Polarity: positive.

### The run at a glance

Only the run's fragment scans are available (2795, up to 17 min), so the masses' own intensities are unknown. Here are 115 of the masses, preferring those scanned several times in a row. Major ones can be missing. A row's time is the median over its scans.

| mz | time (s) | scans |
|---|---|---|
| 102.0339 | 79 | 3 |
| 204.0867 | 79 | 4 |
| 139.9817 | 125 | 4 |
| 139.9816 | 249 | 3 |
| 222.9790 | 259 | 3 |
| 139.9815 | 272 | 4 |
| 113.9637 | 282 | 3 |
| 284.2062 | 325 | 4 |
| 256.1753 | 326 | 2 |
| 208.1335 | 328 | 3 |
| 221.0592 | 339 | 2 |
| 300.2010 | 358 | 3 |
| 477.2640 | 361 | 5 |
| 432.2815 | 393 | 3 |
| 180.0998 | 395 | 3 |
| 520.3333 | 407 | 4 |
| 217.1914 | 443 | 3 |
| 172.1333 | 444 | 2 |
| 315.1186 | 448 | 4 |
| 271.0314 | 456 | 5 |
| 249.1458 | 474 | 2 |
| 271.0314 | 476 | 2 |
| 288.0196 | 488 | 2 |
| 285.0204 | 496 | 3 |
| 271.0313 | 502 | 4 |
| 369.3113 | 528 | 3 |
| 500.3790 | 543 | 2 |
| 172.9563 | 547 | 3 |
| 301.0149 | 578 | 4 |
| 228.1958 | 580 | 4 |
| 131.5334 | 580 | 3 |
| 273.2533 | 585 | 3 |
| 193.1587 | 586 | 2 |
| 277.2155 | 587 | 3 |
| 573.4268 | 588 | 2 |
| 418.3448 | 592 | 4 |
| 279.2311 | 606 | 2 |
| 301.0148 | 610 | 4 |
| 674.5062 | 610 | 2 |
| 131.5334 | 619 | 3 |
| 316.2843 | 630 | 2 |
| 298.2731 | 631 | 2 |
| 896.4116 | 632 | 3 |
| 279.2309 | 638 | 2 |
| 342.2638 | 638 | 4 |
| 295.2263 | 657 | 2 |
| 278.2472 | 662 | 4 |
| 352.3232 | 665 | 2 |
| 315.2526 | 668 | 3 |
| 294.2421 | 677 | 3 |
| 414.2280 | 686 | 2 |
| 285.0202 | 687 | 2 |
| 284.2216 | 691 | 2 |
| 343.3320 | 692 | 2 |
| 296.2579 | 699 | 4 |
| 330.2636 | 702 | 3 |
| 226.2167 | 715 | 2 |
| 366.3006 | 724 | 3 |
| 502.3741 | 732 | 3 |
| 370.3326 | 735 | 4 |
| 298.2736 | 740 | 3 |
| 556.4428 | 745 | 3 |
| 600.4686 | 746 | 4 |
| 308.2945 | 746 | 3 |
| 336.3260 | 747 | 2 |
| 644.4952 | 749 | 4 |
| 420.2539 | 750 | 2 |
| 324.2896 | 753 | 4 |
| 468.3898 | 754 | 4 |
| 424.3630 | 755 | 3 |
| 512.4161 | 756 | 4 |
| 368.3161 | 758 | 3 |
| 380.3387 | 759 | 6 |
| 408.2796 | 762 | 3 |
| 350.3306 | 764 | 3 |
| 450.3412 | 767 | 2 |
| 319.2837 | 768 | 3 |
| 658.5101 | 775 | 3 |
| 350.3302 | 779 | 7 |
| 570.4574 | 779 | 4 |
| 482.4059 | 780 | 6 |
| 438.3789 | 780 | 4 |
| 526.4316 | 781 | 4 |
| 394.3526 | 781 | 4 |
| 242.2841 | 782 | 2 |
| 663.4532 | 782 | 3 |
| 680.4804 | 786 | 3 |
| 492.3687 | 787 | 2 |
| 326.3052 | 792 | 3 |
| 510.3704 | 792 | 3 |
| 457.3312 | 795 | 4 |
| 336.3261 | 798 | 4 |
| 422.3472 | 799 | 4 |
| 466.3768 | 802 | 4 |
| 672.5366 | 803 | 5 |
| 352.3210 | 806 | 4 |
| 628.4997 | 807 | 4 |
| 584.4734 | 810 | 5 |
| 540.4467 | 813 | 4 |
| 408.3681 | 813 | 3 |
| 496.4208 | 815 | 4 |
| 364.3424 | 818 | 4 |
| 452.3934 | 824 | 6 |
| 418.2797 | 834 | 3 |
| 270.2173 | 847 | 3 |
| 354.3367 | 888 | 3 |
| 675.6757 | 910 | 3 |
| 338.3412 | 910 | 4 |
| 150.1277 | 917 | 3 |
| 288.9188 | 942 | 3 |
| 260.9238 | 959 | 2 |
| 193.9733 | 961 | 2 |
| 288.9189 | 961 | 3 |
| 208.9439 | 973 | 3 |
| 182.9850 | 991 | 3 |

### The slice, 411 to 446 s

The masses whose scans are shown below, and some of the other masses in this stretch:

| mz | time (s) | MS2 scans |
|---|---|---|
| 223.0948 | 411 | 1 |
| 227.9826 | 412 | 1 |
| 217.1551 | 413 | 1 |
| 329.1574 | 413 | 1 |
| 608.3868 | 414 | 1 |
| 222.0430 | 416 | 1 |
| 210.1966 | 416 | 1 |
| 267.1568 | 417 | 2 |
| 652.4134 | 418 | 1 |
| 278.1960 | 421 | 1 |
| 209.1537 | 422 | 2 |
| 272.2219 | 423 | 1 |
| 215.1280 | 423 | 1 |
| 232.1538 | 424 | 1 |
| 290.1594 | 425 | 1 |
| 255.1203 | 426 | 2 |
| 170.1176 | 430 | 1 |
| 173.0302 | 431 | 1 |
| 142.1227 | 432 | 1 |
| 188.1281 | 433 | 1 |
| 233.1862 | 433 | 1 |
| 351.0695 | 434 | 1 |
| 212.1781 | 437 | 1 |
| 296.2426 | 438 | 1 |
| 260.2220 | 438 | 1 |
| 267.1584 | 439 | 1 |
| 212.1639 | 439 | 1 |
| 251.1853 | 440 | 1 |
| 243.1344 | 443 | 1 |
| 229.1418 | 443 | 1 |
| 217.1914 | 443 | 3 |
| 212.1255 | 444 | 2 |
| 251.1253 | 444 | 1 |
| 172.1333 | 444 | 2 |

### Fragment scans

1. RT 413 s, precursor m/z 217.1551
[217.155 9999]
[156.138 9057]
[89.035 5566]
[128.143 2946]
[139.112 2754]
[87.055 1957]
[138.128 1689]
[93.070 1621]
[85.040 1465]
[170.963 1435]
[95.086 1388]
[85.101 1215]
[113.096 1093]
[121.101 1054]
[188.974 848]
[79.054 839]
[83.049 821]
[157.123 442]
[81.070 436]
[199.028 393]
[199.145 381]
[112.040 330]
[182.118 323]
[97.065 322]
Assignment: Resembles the [M+NH4]+ spectrum of prima-1 (O=C1C2CCN(CC2)C1(CO)CO, m/z 203.1390); the precursor differs by +CH2. Likely C10H17NO3, observed as [M+NH4]+. The formula is firmer than the structure.
Peak formulas, by exact mass:
  79.054: C6H7+
  81.070: C6H9+ (C4H12N2O3 lost)
  83.049: C5H7O+ (C5H14N2O2 lost)
  85.040: C3H5N2O+ (C7H16O2 lost)
  85.101: C6H13+ (C4H8N2O3 lost)
  87.055: C3H7N2O+ (C7H14O2 lost)
  89.035: C2H5N2O2+ (C8H16O lost)
  93.070: C7H9+
  95.086: C7H11+ (C3H10N2O3 lost)
  97.065: C6H9O+ (C4H12N2O2 lost)
  113.096: C7H13O+ (C3H8N2O2 lost)
  121.101: C9H13+
  128.143: C8H18N+ (C2H3NO3 lost)
  138.128: C9H16N+ (CH5NO3 lost)
  139.112: C9H15O+ (CH6N2O2 lost)
  156.138: C9H18NO+ (CH3NO2 lost)
  157.123: C9H17O2+ (CH4N2O lost)
  182.118: C10H16NO2+ (H2O + NH3 lost)
  199.145: C10H19N2O2+ (H2O lost)
  217.155: C10H21N2O3+ (precursor)

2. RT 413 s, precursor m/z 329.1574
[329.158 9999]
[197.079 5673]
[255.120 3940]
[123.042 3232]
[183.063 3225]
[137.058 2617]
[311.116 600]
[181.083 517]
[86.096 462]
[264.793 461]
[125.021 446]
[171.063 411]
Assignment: Likely formula C14H26O7 ([M+Na]+, ion C14H26NaO7+). Confidence 0.80.
Peak formulas, by exact mass:
  123.042: C5H8NaO2+
  125.021: C4H6NaO3+
  137.058: C6H10NaO2+ (C8H16O5 lost)
  171.063: C6H12NaO4+ (C8H14O3 lost)
  181.083: C8H14NaO3+ (C6H12O4 lost)
  183.063: C7H12NaO4+ (C7H14O3 lost)
  197.079: C8H14NaO4+ (C6H12O3 lost)
  255.120: C11H20NaO5+ (C3H6O2 lost)
  329.158: C14H26NaO7+ (precursor)

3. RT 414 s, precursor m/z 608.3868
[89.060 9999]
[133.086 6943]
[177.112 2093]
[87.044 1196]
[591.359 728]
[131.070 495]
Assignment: Tentative: HO-PEG13-OH (C26H54O14, [M+NH4]+), OCCOCCOCCOCCOCCOCCOCCOCCOCCOCCOCCOCCOCCO, or a close isomer.
Peak formulas, by exact mass:
  87.044: C4H7O2+
  89.060: C4H9O2+
  133.086: C6H13O3+
  177.112: C8H17O4+

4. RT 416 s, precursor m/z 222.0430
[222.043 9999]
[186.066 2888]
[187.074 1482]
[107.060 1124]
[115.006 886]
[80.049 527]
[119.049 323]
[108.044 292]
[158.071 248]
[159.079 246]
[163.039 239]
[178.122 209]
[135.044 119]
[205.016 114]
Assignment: Likely formula C10H8ClN3O ([M+H]+, ion C10H9ClN3O+). Confidence 0.74.
Peak formulas, by exact mass:
  80.049: C5H6N+ (C5H3ClN2O lost)
  107.060: C6H7N2+ (C4H2ClNO lost)
  108.044: C6H6NO+ (C4H3ClN2 lost)
  115.006: C4H4ClN2+ (C6H5NO lost)
  119.049: C8H7O+ (C2H2ClN3 lost)
  158.071: C9H8N3+ (CHClO lost)
  186.066: C10H8N3O+ (HCl lost)
  187.074: C10H9N3O+•
  222.043: C10H9ClN3O+ (precursor)

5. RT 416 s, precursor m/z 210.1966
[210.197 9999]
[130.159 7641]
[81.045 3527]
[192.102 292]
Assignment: Likely formula C12H23N3 ([M+H]+, ion C12H24N3+). Confidence 0.81.
Chance of each structure for C12H23N3 [M+H]+:
  0.18 N-(1H-pyrazol-4-ylmethyl)octan-1-amine, CCCCCCCCNCc1cn[nH]c1
  0.06 N-(1H-imidazol-5-ylmethyl)octan-1-amine, CCCCCCCCNCc1cnc[nH]1
  0.04 N-(1H-imidazol-5-ylmethyl)-N-methylheptan-1-amine, CCCCCCCN(C)Cc1cnc[nH]1
  0.72 other
Peak formulas, by exact mass:
  81.045: C4H5N2+ (C8H19N lost)
  130.159: C8H20N+ (C4H4N2 lost)
  210.197: C12H24N3+ (precursor)

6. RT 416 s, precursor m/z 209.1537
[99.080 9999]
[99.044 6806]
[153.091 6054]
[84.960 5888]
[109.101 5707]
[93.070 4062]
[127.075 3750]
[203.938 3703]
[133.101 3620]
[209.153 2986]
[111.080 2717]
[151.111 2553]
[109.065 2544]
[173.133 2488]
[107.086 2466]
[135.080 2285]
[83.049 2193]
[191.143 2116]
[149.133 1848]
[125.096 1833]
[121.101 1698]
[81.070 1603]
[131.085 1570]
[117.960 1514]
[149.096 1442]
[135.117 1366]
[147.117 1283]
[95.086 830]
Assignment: The ion is C13H21O2+. Confidence 1.00.
Peak formulas, by exact mass:
  81.070: C6H9+ (C7H12O2 lost)
  83.049: C5H7O+ (C8H14O lost)
  93.070: C7H9+ (C6H12O2 lost)
  95.086: C7H11+ (C6H10O2 lost)
  99.044: C5H7O2+ (C8H14 lost)
  99.080: C6H11O+ (C7H10O lost)
  107.086: C8H11+ (C5H10O2 lost)
  109.065: C7H9O+ (C6H12O lost)
  109.101: C8H13+ (C5H8O2 lost)
  111.080: C7H11O+ (C6H10O lost)
  121.101: C9H13+ (C4H8O2 lost)
  125.096: C8H13O+ (C5H8O lost)
  127.075: C7H11O2+ (C6H10 lost)
  131.085: C10H11+
  133.101: C10H13+ (C3H8O2 lost)
  135.080: C9H11O+ (C4H10O lost)
  135.117: C10H15+ (C3H6O2 lost)
  147.117: C11H15+ (C2H6O2 lost)
  149.096: C10H13O+ (C3H8O lost)
  149.133: C11H17+ (C2H4O2 lost)
  151.111: C10H15O+ (C3H6O lost)
  153.091: C9H13O2+ (C4H8 lost)
  173.133: C13H17+ (2 H2O lost)
  191.143: C13H19O+ (H2O lost)
  209.153: C13H21O2+ (precursor)

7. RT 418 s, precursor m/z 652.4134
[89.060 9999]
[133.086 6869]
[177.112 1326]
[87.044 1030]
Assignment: C28H58O15, [M+NH4]+: HO-PEG14-OH or an isomer (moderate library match). C(CO)OCCOCCOCCOCCOCCOCCOCCOCCOCCOCCOCCOCCOCCO.
Peak formulas, by exact mass:
  87.044: C4H7O2+
  89.060: C4H9O2+
  133.086: C6H13O3+
  177.112: C8H17O4+

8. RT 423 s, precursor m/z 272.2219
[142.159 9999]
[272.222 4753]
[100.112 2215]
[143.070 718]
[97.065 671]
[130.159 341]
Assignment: Likely formula C15H29NO3 ([M+H]+, ion C15H30NO3+). Confidence 0.99.
Chance of each structure for C15H29NO3 [M+H]+:
  0.35 4-[(dibutylamino)methyl]oxane-4-carboxylic acid, CCCCN(CCCC)CC1(C(=O)O)CCOCC1
  0.05 3-[(dibutylamino)methyl]oxane-3-carboxylic acid, CCCCN(CCCC)CC1(C(=O)O)CCCOC1
  0.05 4-[[bis(2-methylpropyl)amino]methyl]oxane-4-carboxylic acid, CC(C)CN(CC(C)C)CC1(C(=O)O)CCOCC1
  0.55 other
Peak formulas, by exact mass:
  97.065: C6H9O+ (C9H21NO2 lost)
  100.112: C6H14N+ (C9H16O3 lost)
  142.159: C9H20N+ (C6H10O3 lost)
  143.070: C7H11O3+ (C8H19N lost)
  272.222: C15H30NO3+ (precursor)

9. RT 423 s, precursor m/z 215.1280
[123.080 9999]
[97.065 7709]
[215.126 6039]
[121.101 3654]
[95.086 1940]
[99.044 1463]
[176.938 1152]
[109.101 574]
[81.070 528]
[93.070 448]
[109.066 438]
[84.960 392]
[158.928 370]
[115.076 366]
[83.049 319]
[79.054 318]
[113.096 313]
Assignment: Candidate ion formulas, none certain: C11H19O4+ 0.89. The first would be C11H18O4 as [M+H]+. If C11H19O4+: fragment formulas: 123.080 C8H11O+, 121.101 C9H13+, 109.101 C8H13+, 109.066 C7H9O+, 99.044 C5H7O2+, 97.065 C6H9O+, 95.086 C7H11+, 93.070 C7H9+, 81.070 C6H9+.

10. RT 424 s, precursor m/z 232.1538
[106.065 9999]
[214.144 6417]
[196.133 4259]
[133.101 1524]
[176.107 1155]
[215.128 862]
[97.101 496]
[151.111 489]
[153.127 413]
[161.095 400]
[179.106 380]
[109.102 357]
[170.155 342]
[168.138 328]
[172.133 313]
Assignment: The ion is C11H22NO4+. Confidence 0.98.
Peak formulas, by exact mass:
  97.101: C7H13+ (C4H9NO4 lost)
  106.065: C7H8N+
  133.101: C10H13+
  151.111: C10H15O+
  153.127: C10H17O+ (CH5NO3 lost)
  196.133: C11H18NO2+ (2 H2O lost)
  214.144: C11H20NO3+ (H2O lost)
  215.128: C11H19O4+ (NH3 lost)

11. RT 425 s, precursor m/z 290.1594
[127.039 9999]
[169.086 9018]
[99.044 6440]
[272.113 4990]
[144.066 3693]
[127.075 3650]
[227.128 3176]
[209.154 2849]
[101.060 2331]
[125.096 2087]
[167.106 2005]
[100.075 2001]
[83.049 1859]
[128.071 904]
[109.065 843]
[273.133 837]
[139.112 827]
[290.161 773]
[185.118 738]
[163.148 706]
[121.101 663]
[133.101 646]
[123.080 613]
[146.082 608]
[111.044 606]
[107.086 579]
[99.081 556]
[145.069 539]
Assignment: Tentative composition C13H24NO6+. Confidence 0.87.
Peak formulas, by exact mass:
  83.049: C5H7O+
  99.044: C5H7O2+ (C8H17NO4 lost)
  99.081: C6H11O+ (C7H13NO5 lost)
  101.060: C5H9O2+ (C8H15NO4 lost)
  107.086: C8H11+ (C5H13NO6 lost)
  109.065: C7H9O+ (C6H15NO5 lost)
  111.044: C6H7O2+ (C7H17NO4 lost)
  121.101: C9H13+ (C4H11NO6 lost)
  123.080: C8H11O+ (C5H13NO5 lost)
  125.096: C8H13O+ (C5H11NO5 lost)
  127.039: C6H7O3+ (C7H17NO3 lost)
  127.075: C7H11O2+ (C6H13NO4 lost)
  133.101: C10H13+
  139.112: C9H15O+ (C4H9NO5 lost)
  163.148: C12H19+ (CH5NO6 lost)
  167.106: C10H15O2+ (C3H9NO4 lost)
  169.086: C9H13O3+ (C4H11NO3 lost)
  185.118: C10H17O3+ (C3H7NO3 lost)
  227.128: C12H19O4+ (CH5NO2 lost)
  273.133: C13H21O6+ (NH3 lost)
  290.161: C13H24NO6+ (precursor)

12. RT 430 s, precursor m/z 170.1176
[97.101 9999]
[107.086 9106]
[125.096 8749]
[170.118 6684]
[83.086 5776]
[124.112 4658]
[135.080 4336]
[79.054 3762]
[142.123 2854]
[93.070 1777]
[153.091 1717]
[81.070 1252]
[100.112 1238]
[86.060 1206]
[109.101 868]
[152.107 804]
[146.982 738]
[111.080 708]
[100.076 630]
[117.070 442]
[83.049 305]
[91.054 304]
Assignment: The ion is C9H16NO2+. Confidence 1.00.
Peak formulas, by exact mass:
  79.054: C6H7+ (C3H9NO2 lost)
  81.070: C6H9+ (C3H7NO2 lost)
  83.086: C6H11+ (C3H5NO2 lost)
  86.060: C4H8NO+ (C5H8O lost)
  93.070: C7H9+ (C2H7NO2 lost)
  97.101: C7H13+ (C2H3NO2 lost)
  100.076: C5H10NO+ (C4H6O lost)
  100.112: C6H14N+ (C3H2O2 lost)
  107.086: C8H11+ (CH5NO2 lost)
  109.101: C8H13+ (CH3NO2 lost)
  111.080: C7H11O+ (C2H5NO lost)
  117.070: C9H9+ (2 H2O + NH3 lost)
  124.112: C8H14N+ (CH2O2 lost)
  125.096: C8H13O+ (CH3NO lost)
  135.080: C9H11O+ (H2O + NH3 lost)
  142.123: C8H16NO+ (CO lost)
  152.107: C9H14NO+ (H2O lost)
  153.091: C9H13O2+ (NH3 lost)
  170.118: C9H16NO2+ (precursor)

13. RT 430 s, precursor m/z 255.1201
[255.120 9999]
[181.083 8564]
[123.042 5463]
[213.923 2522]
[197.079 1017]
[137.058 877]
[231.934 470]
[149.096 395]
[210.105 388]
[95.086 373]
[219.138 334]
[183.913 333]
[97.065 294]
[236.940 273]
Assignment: Likely formula C11H20O5 ([M+Na]+, ion C11H20NaO5+). Confidence 0.94.
Peak formulas, by exact mass:
  95.086: C7H11+ (C4H9NaO5 lost)
  123.042: C5H8NaO2+ (C6H12O3 lost)
  137.058: C6H10NaO2+ (C5H10O3 lost)
  149.096: C10H13O+
  181.083: C8H14NaO3+ (C3H6O2 lost)
  197.079: C8H14NaO4+ (C3H6O lost)
  255.120: C11H20NaO5+ (precursor)

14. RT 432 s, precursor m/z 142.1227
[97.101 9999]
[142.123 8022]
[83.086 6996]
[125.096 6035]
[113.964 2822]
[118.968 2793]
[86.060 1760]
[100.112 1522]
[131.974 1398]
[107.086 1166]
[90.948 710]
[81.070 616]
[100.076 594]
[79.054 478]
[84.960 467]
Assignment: The ion is C8H16NO+. Possibly formed in the source. Confidence 1.00.
Peak formulas, by exact mass:
  79.054: C6H7+
  81.070: C6H9+ (C2H7NO lost)
  83.086: C6H11+ (C2H5NO lost)
  86.060: C4H8NO+ (C4H8 lost)
  97.101: C7H13+ (CH3NO lost)
  100.076: C5H10NO+ (C3H6 lost)
  100.112: C6H14N+ (C2H2O lost)
  107.086: C8H11+ (H2O + NH3 lost)
  125.096: C8H13O+ (NH3 lost)
  142.123: C8H16NO+ (precursor)

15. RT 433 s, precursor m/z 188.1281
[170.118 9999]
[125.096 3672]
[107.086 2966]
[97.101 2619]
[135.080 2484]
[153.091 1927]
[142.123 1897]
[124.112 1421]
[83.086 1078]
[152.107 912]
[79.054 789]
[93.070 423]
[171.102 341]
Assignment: Likely formula C9H17NO3 ([M+H]+, ion C9H18NO3+). Confidence 0.98.
Chance of each structure for C9H17NO3 [M+H]+:
  0.33 9-amino-9-oxononanoic acid, NC(=O)CCCCCCCC(=O)O
  0.07 8-amino-7-oxononanoic acid, CC(N)C(=O)CCCCCC(=O)O
  0.05 8-amino-2-methyl-8-oxooctanoic acid, CC(CCCCCC(N)=O)C(=O)O
  0.55 other
Peak formulas, by exact mass:
  79.054: C6H7+
  83.086: C6H11+ (C3H7NO3 lost)
  93.070: C7H9+
  97.101: C7H13+ (C2H5NO3 lost)
  107.086: C8H11+
  124.112: C8H14N+ (CH2O2 + H2O lost)
  125.096: C8H13O+ (CH5NO2 lost)
  135.080: C9H11O+ (2 H2O + NH3 lost)
  142.123: C8H16NO+ (CH2O2 lost)
  152.107: C9H14NO+ (2 H2O lost)
  153.091: C9H13O2+ (H2O + NH3 lost)
  170.118: C9H16NO2+ (H2O lost)

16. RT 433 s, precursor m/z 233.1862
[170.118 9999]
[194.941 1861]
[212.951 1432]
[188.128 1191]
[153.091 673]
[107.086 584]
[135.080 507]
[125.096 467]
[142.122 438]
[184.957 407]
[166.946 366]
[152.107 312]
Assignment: Likely formula C11H21NO3 ([M+NH4]+, ion C11H25N2O3+). Confidence 0.82.
Chance of each structure for C11H21NO3 [M+NH4]+:
  0.08 CN(C)C(=O)CCCCCCCC(=O)O (in silico)
  0.06 ethyl 9-amino-9-oxononanoate, CCOC(=O)CCCCCCCC(N)=O
  0.86 other
Peak formulas, by exact mass:
  107.086: C8H11+
  125.096: C8H13O+
  142.122: C8H16NO+ (C3H9NO2 lost)
  170.118: C9H16NO2+
  188.128: C9H18NO3+ (C2H7N lost)

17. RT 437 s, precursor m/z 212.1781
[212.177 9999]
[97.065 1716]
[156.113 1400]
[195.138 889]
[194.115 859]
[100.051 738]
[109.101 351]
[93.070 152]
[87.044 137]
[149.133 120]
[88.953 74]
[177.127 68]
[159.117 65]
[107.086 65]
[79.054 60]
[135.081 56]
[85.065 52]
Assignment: No annotation.

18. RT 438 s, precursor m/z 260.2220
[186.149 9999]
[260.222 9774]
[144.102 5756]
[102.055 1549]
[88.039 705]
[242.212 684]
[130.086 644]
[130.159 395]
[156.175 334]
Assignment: Likely formula C14H29NO3 ([M+H]+, ion C14H30NO3+). Confidence 0.98. Likely class: Carboxylic acids and derivatives.
Peak formulas, by exact mass:
  88.039: C3H6NO2+ (C11H24O lost)
  102.055: C4H8NO2+ (C10H22O lost)
  130.086: C6H12NO2+ (C8H18O lost)
  144.102: C7H14NO2+ (C7H16O lost)
  186.149: C10H20NO2+ (C4H10O lost)
  242.212: C14H28NO2+ (H2O lost)
  260.222: C14H30NO3+ (precursor)

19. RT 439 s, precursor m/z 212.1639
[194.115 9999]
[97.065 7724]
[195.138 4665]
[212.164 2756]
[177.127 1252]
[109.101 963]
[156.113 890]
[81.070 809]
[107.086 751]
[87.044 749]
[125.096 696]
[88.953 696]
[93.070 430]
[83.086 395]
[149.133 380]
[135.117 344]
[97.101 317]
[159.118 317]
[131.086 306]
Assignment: The ion is C12H22NO2+. Confidence 0.99.
Peak formulas, by exact mass:
  81.070: C6H9+ (C6H13NO2 lost)
  87.044: C4H7O2+ (C8H15N lost)
  93.070: C7H9+ (C5H13NO2 lost)
  97.065: C6H9O+ (C6H13NO lost)
  107.086: C8H11+ (C4H11NO2 lost)
  109.101: C8H13+ (C4H9NO2 lost)
  125.096: C8H13O+ (C4H9NO lost)
  177.127: C12H17O+ (H2O + NH3 lost)
  195.138: C12H19O2+ (NH3 lost)
  212.164: C12H22NO2+ (precursor)

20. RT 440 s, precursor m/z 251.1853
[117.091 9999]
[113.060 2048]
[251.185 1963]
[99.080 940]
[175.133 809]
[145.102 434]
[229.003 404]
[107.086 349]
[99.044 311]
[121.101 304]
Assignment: Likely formula C12H26O5 ([M+H]+, ion C12H27O5+). Confidence 0.95. Likely class: Organooxygen compounds.
Chance of each structure for C12H26O5 [M+H]+:
  0.29 CC(O)COCC(C)OC(C)COCC(C)O
  0.18 Tetrapropylene glycol, CC(O)COC(C)COC(C)COC(C)CO
  0.17 CC(O)COC(C)COCC(C)OCC(C)O
  0.09 1-[2-[2-(2-hydroxypropoxy)propoxy]propoxy]propan-2-ol, CC(O)COCC(C)OCC(C)OCC(C)O
  0.09 3-[3-[3-(3-hydroxypropoxy)propoxy]propoxy]propan-1-ol, OCCCOCCCOCCCOCCCO
  0.18 other
Peak formulas, by exact mass:
  99.080: C6H11O+
  113.060: C6H9O2+
  117.091: C6H13O2+ (C6H14O3 lost)
  175.133: C9H19O3+ (C3H8O2 lost)
  251.185: C12H27O5+ (precursor)

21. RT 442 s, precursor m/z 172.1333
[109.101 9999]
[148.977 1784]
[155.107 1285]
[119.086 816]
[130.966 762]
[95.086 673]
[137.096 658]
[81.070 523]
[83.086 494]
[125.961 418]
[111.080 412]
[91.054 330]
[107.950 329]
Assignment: Likely formula C9H14O2 ([M+NH4]+, ion C9H18NO2+). Confidence 0.82.
Peak formulas, by exact mass:
  81.070: C6H9+ (C3H9NO2 lost)
  83.086: C6H11+ (C3H7NO2 lost)
  95.086: C7H11+ (C2H7NO2 lost)
  109.101: C8H13+ (CH5NO2 lost)
  111.080: C7H11O+ (C2H7NO lost)
  119.086: C9H11+ (2 H2O + NH3 lost)
  137.096: C9H13O+ (H2O + NH3 lost)
  155.107: C9H15O2+ (NH3 lost)

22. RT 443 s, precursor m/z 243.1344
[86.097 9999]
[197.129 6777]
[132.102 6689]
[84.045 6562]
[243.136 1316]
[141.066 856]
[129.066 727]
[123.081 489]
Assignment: Likely formula C11H18N2O4 ([M+H]+, ion C11H19N2O4+). Confidence 0.91.
Chance of each structure for C11H18N2O4 [M+H]+:
  0.13 Pyroglutamylleucine, CC(C)CC(NC(=O)C1CCC(=O)N1)C(=O)O
  0.03 CC(C)CC1NC(=O)C(CCC(=O)O)NC1=O
  0.84 other
Peak formulas, by exact mass:
  84.045: C4H6NO+ (C7H13NO3 lost)
  86.097: C5H12N+ (C6H7NO4 lost)
  123.081: C8H11O+ (C3H8N2O3 lost)
  129.066: C5H9N2O2+ (C6H10O2 lost)
  132.102: C6H14NO2+ (C5H5NO2 lost)
  141.066: C6H9N2O2+ (C5H10O2 lost)
  197.129: C10H17N2O2+ (CH2O2 lost)
  243.136: C11H19N2O4+ (precursor)

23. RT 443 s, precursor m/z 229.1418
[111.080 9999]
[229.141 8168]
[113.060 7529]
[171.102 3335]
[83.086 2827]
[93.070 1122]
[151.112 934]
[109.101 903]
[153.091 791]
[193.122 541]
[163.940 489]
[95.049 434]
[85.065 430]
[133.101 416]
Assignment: Fragments with one fitting formula: 171.102 C9H15O3+, 151.112 C10H15O+, 111.080 C7H11O+, 109.101 C8H13+, 93.070 C7H9+, 83.086 C6H11+.

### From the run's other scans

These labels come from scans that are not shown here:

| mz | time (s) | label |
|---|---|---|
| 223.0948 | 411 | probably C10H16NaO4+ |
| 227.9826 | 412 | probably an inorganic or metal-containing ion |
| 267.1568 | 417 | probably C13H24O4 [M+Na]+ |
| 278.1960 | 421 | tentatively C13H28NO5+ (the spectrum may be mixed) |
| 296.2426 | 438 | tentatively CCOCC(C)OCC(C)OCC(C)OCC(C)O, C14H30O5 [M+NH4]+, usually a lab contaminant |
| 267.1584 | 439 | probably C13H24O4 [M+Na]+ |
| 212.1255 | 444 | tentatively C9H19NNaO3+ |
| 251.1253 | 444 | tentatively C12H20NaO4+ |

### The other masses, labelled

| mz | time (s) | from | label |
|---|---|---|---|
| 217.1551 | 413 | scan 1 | probably C10H17NO3 [M+NH4]+ |
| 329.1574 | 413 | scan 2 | probably C14H26O7 [M+Na]+ |
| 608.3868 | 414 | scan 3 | tentatively HO-PEG13-OH or an isomer, C26H54O14 [M+NH4]+, usually a lab contaminant |
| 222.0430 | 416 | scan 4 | probably C10H8ClN3O [M+H]+ |
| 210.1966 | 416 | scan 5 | probably C12H23N3 [M+H]+ |
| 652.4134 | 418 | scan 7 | tentatively HO-PEG14-OH or an isomer, C28H58O15 [M+NH4]+, usually a lab contaminant |
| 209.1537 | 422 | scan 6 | C13H21O2+ |
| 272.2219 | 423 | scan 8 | probably C15H29NO3 [M+H]+ |
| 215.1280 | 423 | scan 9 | unknown |
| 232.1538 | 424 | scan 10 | C11H22NO4+ |
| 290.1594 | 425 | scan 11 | tentatively C13H24NO6+ |
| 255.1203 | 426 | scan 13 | probably C11H20O5 [M+Na]+ |
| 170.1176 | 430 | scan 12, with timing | probably [M+H-H2O]+ of the molecule that gives 188.1281 (C9H17NO3) |
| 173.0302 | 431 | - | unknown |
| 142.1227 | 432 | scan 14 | C8H16NO+ |
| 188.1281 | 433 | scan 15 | probably C9H17NO3 [M+H]+ |
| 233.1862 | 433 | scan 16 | probably C11H21NO3 [M+NH4]+ |
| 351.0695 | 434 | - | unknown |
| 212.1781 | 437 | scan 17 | unknown |
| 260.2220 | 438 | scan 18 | probably C14H29NO3 [M+H]+ |
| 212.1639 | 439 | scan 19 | C12H22NO2+ |
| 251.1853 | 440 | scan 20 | probably C12H26O5 [M+H]+ |
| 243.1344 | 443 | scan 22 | probably C11H18N2O4 [M+H]+ |
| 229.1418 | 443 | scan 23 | unknown |
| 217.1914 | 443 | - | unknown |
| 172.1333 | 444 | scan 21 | probably C9H14O2 [M+NH4]+ |

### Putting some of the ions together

- At 433 s, 2 masses probably come from one molecule, C9H17NO3: 188.1281 [M+H]+ and 170.1176 [M+H-H2O]+.